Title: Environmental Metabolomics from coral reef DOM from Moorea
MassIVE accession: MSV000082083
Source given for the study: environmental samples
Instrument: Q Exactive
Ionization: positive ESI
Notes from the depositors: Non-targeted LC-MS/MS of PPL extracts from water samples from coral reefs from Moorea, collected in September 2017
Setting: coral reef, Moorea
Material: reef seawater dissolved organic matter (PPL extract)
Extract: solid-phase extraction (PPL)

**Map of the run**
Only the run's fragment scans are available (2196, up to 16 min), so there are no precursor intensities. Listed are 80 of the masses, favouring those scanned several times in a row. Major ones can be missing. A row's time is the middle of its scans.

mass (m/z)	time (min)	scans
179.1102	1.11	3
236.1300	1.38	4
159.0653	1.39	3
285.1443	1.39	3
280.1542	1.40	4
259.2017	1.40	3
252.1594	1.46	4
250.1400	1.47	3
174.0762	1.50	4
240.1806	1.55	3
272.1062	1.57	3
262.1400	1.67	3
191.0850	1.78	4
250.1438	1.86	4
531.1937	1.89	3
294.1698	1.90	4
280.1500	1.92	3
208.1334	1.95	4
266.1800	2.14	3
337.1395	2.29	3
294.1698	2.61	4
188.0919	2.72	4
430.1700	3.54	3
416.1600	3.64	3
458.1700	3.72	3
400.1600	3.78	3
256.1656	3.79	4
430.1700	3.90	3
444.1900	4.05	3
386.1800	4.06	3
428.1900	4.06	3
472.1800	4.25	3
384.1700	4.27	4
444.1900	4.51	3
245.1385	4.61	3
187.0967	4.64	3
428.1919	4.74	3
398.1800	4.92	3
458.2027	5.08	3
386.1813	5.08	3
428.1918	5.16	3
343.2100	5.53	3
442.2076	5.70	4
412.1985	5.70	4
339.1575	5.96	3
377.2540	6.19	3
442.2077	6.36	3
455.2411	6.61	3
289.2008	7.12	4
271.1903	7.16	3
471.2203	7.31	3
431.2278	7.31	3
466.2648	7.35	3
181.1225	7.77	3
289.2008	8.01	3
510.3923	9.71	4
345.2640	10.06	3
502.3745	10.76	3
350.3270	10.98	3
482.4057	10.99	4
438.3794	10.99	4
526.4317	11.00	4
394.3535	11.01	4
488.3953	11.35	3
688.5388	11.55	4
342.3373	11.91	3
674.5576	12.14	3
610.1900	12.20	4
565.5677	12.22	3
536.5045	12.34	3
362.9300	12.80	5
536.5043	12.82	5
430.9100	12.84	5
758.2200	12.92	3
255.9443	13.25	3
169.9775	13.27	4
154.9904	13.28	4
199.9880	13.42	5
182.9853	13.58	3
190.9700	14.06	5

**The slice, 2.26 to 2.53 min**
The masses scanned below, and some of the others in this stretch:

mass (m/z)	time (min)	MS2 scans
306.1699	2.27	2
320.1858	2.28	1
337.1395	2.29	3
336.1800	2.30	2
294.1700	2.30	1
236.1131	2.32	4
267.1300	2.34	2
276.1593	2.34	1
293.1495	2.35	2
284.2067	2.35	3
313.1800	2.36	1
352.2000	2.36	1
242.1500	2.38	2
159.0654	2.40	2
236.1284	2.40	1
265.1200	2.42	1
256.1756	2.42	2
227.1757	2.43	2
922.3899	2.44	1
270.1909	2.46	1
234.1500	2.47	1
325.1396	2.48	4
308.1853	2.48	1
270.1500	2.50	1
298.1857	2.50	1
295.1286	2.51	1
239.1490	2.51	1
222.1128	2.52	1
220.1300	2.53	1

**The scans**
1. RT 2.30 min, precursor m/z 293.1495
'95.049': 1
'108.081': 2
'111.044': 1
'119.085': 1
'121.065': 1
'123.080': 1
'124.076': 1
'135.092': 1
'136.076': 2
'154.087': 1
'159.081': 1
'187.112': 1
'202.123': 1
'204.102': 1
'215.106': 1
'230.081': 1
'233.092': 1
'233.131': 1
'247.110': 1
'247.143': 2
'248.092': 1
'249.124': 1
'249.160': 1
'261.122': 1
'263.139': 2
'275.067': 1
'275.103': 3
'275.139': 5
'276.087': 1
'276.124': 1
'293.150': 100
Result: Composition C15H21N2O4+; not identified further.
Peak assignments: m/z 95.049 C6H7O+; m/z 108.081 C7H10N+; m/z 111.044 C6H7O2+; m/z 119.085 C9H11+; m/z 121.065 C8H9O+; m/z 124.076 C7H10NO+; m/z 135.092 C8H11N2+; m/z 136.076 C8H10NO+; m/z 154.087 C8H12NO2+; m/z 159.081 C11H11O+; m/z 187.112 C13H15O+; m/z 202.123 C13H16NO+; m/z 204.102 C12H14NO2+; m/z 215.106 C14H15O2+; m/z 230.081 C13H12NO3+; m/z 233.092 C12H13N2O3+; m/z 248.092 C13H14NO4+; m/z 249.124 C13H17N2O3+; m/z 249.160 C14H21N2O2+; m/z 263.139 C14H19N2O3+; m/z 275.139 C15H19N2O3+; m/z 276.124 C15H18NO4+; m/z 293.150 C15H21N2O4+ precursor

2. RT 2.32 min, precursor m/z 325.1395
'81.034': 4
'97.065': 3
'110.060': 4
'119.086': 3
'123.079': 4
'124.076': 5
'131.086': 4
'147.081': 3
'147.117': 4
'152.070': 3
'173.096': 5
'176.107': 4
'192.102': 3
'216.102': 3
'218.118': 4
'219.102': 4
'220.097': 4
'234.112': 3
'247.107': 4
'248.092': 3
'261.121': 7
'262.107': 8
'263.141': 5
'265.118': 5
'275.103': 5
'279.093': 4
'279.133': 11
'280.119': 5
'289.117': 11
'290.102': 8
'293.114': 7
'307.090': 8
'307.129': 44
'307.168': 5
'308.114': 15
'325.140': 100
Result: Composition C15H21N2O6+; not identified further.
Peak assignments: m/z 81.034 C5H5O+; m/z 97.065 C6H9O+; m/z 110.060 C6H8NO+; m/z 119.086 C9H11+; m/z 124.076 C7H10NO+; m/z 131.086 C10H11+; m/z 147.081 C10H11O+; m/z 147.117 C11H15+; m/z 152.070 C8H10NO2+; m/z 173.096 C12H13O+; m/z 176.107 C11H14NO+; m/z 192.102 C11H14NO2+; m/z 216.102 C13H14NO2+; m/z 218.118 C13H16NO2+; m/z 219.102 C13H15O3+; m/z 220.097 C12H14NO3+; m/z 234.112 C13H16NO3+; m/z 247.107 C13H15N2O3+; m/z 248.092 C13H14NO4+; m/z 262.107 C14H16NO4+; m/z 265.118 C13H17N2O4+; m/z 275.103 C14H15N2O4+; m/z 290.102 C15H16NO5+; m/z 293.114 C14H17N2O5+; m/z 307.129 C15H19N2O5+; m/z 308.114 C15H18NO6+; m/z 325.140 C15H21N2O6+ precursor

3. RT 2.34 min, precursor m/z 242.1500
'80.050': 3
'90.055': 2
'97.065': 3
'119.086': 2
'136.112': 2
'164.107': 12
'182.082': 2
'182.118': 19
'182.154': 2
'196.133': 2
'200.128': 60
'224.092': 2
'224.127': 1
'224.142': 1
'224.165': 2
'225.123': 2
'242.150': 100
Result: Likely formula C11H19N3O3 ([M+H]+, ion C11H20N3O3+).
Structure candidates for C11H19N3O3 [M+H]+, most likely first: CC1(O)CC2CNC(=N)NC2(C)C(=O)CC1O 0.11; CC12CC3CNC(=N)NC3(C)C(O)(CC1O)O2 0.09; none of these 0.80
Peak assignments: m/z 80.050 C5H6N+; m/z 97.065 C6H9O+; m/z 164.107 C10H14NO+; m/z 182.118 C10H16NO2+; m/z 200.128 C10H18NO3+; m/z 242.150 C11H20N3O3+ precursor

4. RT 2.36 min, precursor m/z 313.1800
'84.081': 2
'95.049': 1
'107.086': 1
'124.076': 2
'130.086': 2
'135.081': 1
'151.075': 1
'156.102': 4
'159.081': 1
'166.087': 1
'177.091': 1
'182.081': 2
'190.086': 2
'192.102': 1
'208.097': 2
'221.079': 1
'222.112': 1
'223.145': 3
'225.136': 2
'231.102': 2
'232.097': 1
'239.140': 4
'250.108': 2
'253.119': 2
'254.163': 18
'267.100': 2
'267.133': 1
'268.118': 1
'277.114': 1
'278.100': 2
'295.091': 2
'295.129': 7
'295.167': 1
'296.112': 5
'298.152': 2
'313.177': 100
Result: Low-mass fragments fit 135.081 C9H11O+, 124.076 C7H10NO+, 107.086 C8H11+, 95.049 C6H7O+, 84.081 C5H10N+.

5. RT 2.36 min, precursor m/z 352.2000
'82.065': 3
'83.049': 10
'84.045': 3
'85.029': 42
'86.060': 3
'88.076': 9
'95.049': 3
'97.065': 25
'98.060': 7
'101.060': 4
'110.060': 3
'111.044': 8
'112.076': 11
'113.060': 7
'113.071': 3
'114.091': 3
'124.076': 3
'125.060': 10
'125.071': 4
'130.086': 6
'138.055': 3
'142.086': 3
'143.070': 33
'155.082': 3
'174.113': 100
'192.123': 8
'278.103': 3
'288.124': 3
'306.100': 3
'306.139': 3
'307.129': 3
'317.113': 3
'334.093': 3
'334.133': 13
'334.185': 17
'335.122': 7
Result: Low-mass fragments fit 174.113 C8H16NO3+, 143.070 C7H11O3+, 130.086 C6H12NO2+, 125.060 C7H9O2+, 113.060 C6H9O2+, 112.076 C6H10NO+, 111.044 C6H7O2+, 98.060 C5H8NO+, 97.065 C6H9O+, 88.076 C4H10NO+, 85.029 C4H5O2+, 83.049 C5H7O+.

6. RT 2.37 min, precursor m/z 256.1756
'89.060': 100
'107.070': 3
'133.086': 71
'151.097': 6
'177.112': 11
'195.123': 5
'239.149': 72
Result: Best structure, with high confidence: pentaethylene glycol, OCCOCCOCCOCCOCCO (C10H22O6, [M+NH4]+). Class: Organooxygen compounds.
Structure candidates for C10H22O6 [M+NH4]+, most likely first: pentaethylene glycol, OCCOCCOCCOCCOCCO 0.91; none of these 0.09
Peak assignments: m/z 89.060 C4H9O2+; m/z 133.086 C6H13O3+; m/z 151.097 C6H15O4+; m/z 177.112 C8H17O4+; m/z 195.123 C8H19O5+; m/z 239.149 C10H23O6+

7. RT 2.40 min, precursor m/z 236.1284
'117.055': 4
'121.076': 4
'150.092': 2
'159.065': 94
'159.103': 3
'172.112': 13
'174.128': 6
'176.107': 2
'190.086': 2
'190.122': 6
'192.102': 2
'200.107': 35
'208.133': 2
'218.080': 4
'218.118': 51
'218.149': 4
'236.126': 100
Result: Losses from the precursor: H2O to 218.118, 2 H2O to 200.107, CH2O2 + H2O to 172.112. Low-mass fragments fit 174.128 C12H16N+, 172.112 C12H14N+.

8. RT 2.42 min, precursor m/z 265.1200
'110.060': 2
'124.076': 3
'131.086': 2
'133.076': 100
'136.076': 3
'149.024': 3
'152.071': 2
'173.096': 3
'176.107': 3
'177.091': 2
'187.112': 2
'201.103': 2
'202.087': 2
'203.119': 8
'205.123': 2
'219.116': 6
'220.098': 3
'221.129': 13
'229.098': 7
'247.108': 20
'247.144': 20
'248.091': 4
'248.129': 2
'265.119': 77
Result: Losses from the precursor: H2O to 247.108. Low-mass fragments fit 133.076 C8H9N2+. Tentative formulas, best first: C14H13N6+ 0.09.

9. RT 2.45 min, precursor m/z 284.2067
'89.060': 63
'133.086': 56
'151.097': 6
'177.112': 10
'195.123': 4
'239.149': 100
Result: Tentatively 3,6,9,12,15-Pentaoxaheptadecan-1-ol, CCOCCOCCOCCOCCOCCO (C12H26O6, [M+NH4]+). Class: Organooxygen compounds.
Structure candidates for C12H26O6 [M+NH4]+, most likely first: 3,6,9,12,15-Pentaoxaheptadecan-1-ol, CCOCCOCCOCCOCCOCCO 0.55; none of these 0.45
Peak assignments: m/z 89.060 C4H9O2+; m/z 133.086 C6H13O3+; m/z 151.097 C6H15O4+; m/z 195.123 C8H19O5+; m/z 239.149 C10H23O6+

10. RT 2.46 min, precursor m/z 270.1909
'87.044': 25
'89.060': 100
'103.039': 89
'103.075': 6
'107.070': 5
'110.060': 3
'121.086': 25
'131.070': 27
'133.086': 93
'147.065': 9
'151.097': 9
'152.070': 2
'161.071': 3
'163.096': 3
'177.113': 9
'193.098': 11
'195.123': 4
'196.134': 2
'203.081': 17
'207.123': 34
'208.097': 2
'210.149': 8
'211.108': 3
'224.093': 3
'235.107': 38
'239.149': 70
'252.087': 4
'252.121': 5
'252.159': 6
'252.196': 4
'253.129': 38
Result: Likely formula C11H24O6 ([M+NH4]+, ion C11H28NO6+).
Peak assignments: m/z 87.044 C4H7O2+; m/z 89.060 C4H9O2+; m/z 103.039 C4H7O3+; m/z 103.075 C5H11O2+; m/z 107.070 C4H11O3+; m/z 121.086 C5H13O3+; m/z 131.070 C6H11O3+; m/z 133.086 C6H13O3+; m/z 147.065 C6H11O4+; m/z 151.097 C6H15O4+; m/z 177.113 C8H17O4+; m/z 207.123 C9H19O5+; m/z 239.149 C10H23O6+

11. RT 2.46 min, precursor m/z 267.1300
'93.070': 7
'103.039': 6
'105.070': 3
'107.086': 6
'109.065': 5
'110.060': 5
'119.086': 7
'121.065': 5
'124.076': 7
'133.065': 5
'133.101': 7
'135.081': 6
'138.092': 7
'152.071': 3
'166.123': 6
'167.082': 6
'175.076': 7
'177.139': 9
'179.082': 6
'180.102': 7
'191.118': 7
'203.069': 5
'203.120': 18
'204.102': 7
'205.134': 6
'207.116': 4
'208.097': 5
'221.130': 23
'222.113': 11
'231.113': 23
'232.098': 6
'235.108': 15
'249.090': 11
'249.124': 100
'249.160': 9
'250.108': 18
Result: Reads as calcium adduct ion (CaC10H27O3S+).

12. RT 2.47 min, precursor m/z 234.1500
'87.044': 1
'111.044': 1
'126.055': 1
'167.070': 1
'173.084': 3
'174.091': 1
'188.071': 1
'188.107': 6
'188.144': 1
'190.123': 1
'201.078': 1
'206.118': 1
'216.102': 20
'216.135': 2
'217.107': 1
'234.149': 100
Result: Best ion formula, uncertain: C14H20NO2+.

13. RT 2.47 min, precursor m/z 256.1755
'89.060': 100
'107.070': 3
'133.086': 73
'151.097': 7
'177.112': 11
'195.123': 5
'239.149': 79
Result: Best structure, with high confidence: pentaethylene glycol, OCCOCCOCCOCCOCCO (C10H22O6, [M+NH4]+).
Structure candidates for C10H22O6 [M+NH4]+, most likely first: pentaethylene glycol, OCCOCCOCCOCCOCCO 0.91; none of these 0.09
Peak assignments: m/z 89.060 C4H9O2+; m/z 133.086 C6H13O3+; m/z 151.097 C6H15O4+; m/z 177.112 C8H17O4+; m/z 195.123 C8H19O5+; m/z 239.149 C10H23O6+

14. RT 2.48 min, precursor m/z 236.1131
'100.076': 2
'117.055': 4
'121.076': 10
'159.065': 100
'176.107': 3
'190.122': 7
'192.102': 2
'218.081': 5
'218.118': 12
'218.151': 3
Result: Likely triacetin, CC(=O)OCC(COC(C)=O)OC(C)=O (C9H14O6, [M+NH4]+).
Structure candidates for C9H14O6 [M+NH4]+, most likely first: triacetin, CC(=O)OCC(COC(C)=O)OC(C)=O 0.81; 1,1-diacetyloxypropan-2-yl acetate, CC(=O)OC(C)C(OC(C)=O)OC(C)=O 0.04; none of these 0.15
Peak assignments: m/z 159.065 C7H11O4+

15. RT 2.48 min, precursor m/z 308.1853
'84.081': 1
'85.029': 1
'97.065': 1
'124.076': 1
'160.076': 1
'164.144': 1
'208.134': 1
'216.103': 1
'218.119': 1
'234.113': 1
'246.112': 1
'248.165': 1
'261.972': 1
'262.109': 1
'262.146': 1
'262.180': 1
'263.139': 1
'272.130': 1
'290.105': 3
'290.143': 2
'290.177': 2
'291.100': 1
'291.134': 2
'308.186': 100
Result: Best ion formula, uncertain: C17H26NO4+.

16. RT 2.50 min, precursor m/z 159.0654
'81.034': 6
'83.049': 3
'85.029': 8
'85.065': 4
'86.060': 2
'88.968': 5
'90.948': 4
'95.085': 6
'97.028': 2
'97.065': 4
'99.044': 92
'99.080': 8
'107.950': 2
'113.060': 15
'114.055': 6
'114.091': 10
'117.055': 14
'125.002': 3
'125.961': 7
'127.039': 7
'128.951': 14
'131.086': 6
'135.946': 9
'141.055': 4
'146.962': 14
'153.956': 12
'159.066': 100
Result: Composition C7H11O4+; not identified further. Possibly formed in the source.
Peak assignments: m/z 81.034 C5H5O+; m/z 85.029 C4H5O2+; m/z 99.044 C5H7O2+; m/z 113.060 C6H9O2+; m/z 117.055 C5H9O3+; m/z 127.039 C6H7O3+; m/z 141.055 C7H9O3+; m/z 159.066 C7H11O4+ precursor

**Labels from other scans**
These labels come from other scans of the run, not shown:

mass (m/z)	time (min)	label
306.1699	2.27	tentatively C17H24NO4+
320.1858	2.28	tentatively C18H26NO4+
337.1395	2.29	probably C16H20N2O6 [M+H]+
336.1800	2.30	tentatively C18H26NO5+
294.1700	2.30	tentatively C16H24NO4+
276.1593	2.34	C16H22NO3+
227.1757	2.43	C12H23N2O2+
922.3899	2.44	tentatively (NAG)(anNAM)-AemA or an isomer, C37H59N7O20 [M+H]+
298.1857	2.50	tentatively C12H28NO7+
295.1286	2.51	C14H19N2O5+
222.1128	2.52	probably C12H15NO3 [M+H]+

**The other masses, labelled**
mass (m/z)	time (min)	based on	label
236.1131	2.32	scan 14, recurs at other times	likely triacetin, C9H14O6 [M+NH4]+ (perhaps background, or a peak's tail)
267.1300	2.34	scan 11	probably a calcium adduct ion
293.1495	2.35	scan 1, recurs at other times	C15H21N2O4+ (perhaps background, or a peak's tail)
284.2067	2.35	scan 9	tentatively 3,6,9,12,15-Pentaoxaheptadecan-1-ol, C12H26O6 [M+NH4]+, usually a lab contaminant
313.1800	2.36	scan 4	unknown
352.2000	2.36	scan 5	unknown
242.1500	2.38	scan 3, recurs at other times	probably C11H19N3O3 [M+H]+ (perhaps background, or a peak's tail)
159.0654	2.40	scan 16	C7H11O4+
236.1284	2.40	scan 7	unknown
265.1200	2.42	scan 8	unknown
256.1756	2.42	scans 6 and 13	pentaethylene glycol, C10H22O6 [M+NH4]+, usually a lab contaminant
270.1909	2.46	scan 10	probably C11H24O6 [M+NH4]+
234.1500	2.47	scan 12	tentatively C14H20NO2+
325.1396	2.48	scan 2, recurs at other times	C15H21N2O6+ (perhaps background, or a peak's tail)
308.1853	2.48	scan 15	tentatively C17H26NO4+
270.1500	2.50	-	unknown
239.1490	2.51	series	probably an ethoxylated polymer, in a series with steps of C2H4O
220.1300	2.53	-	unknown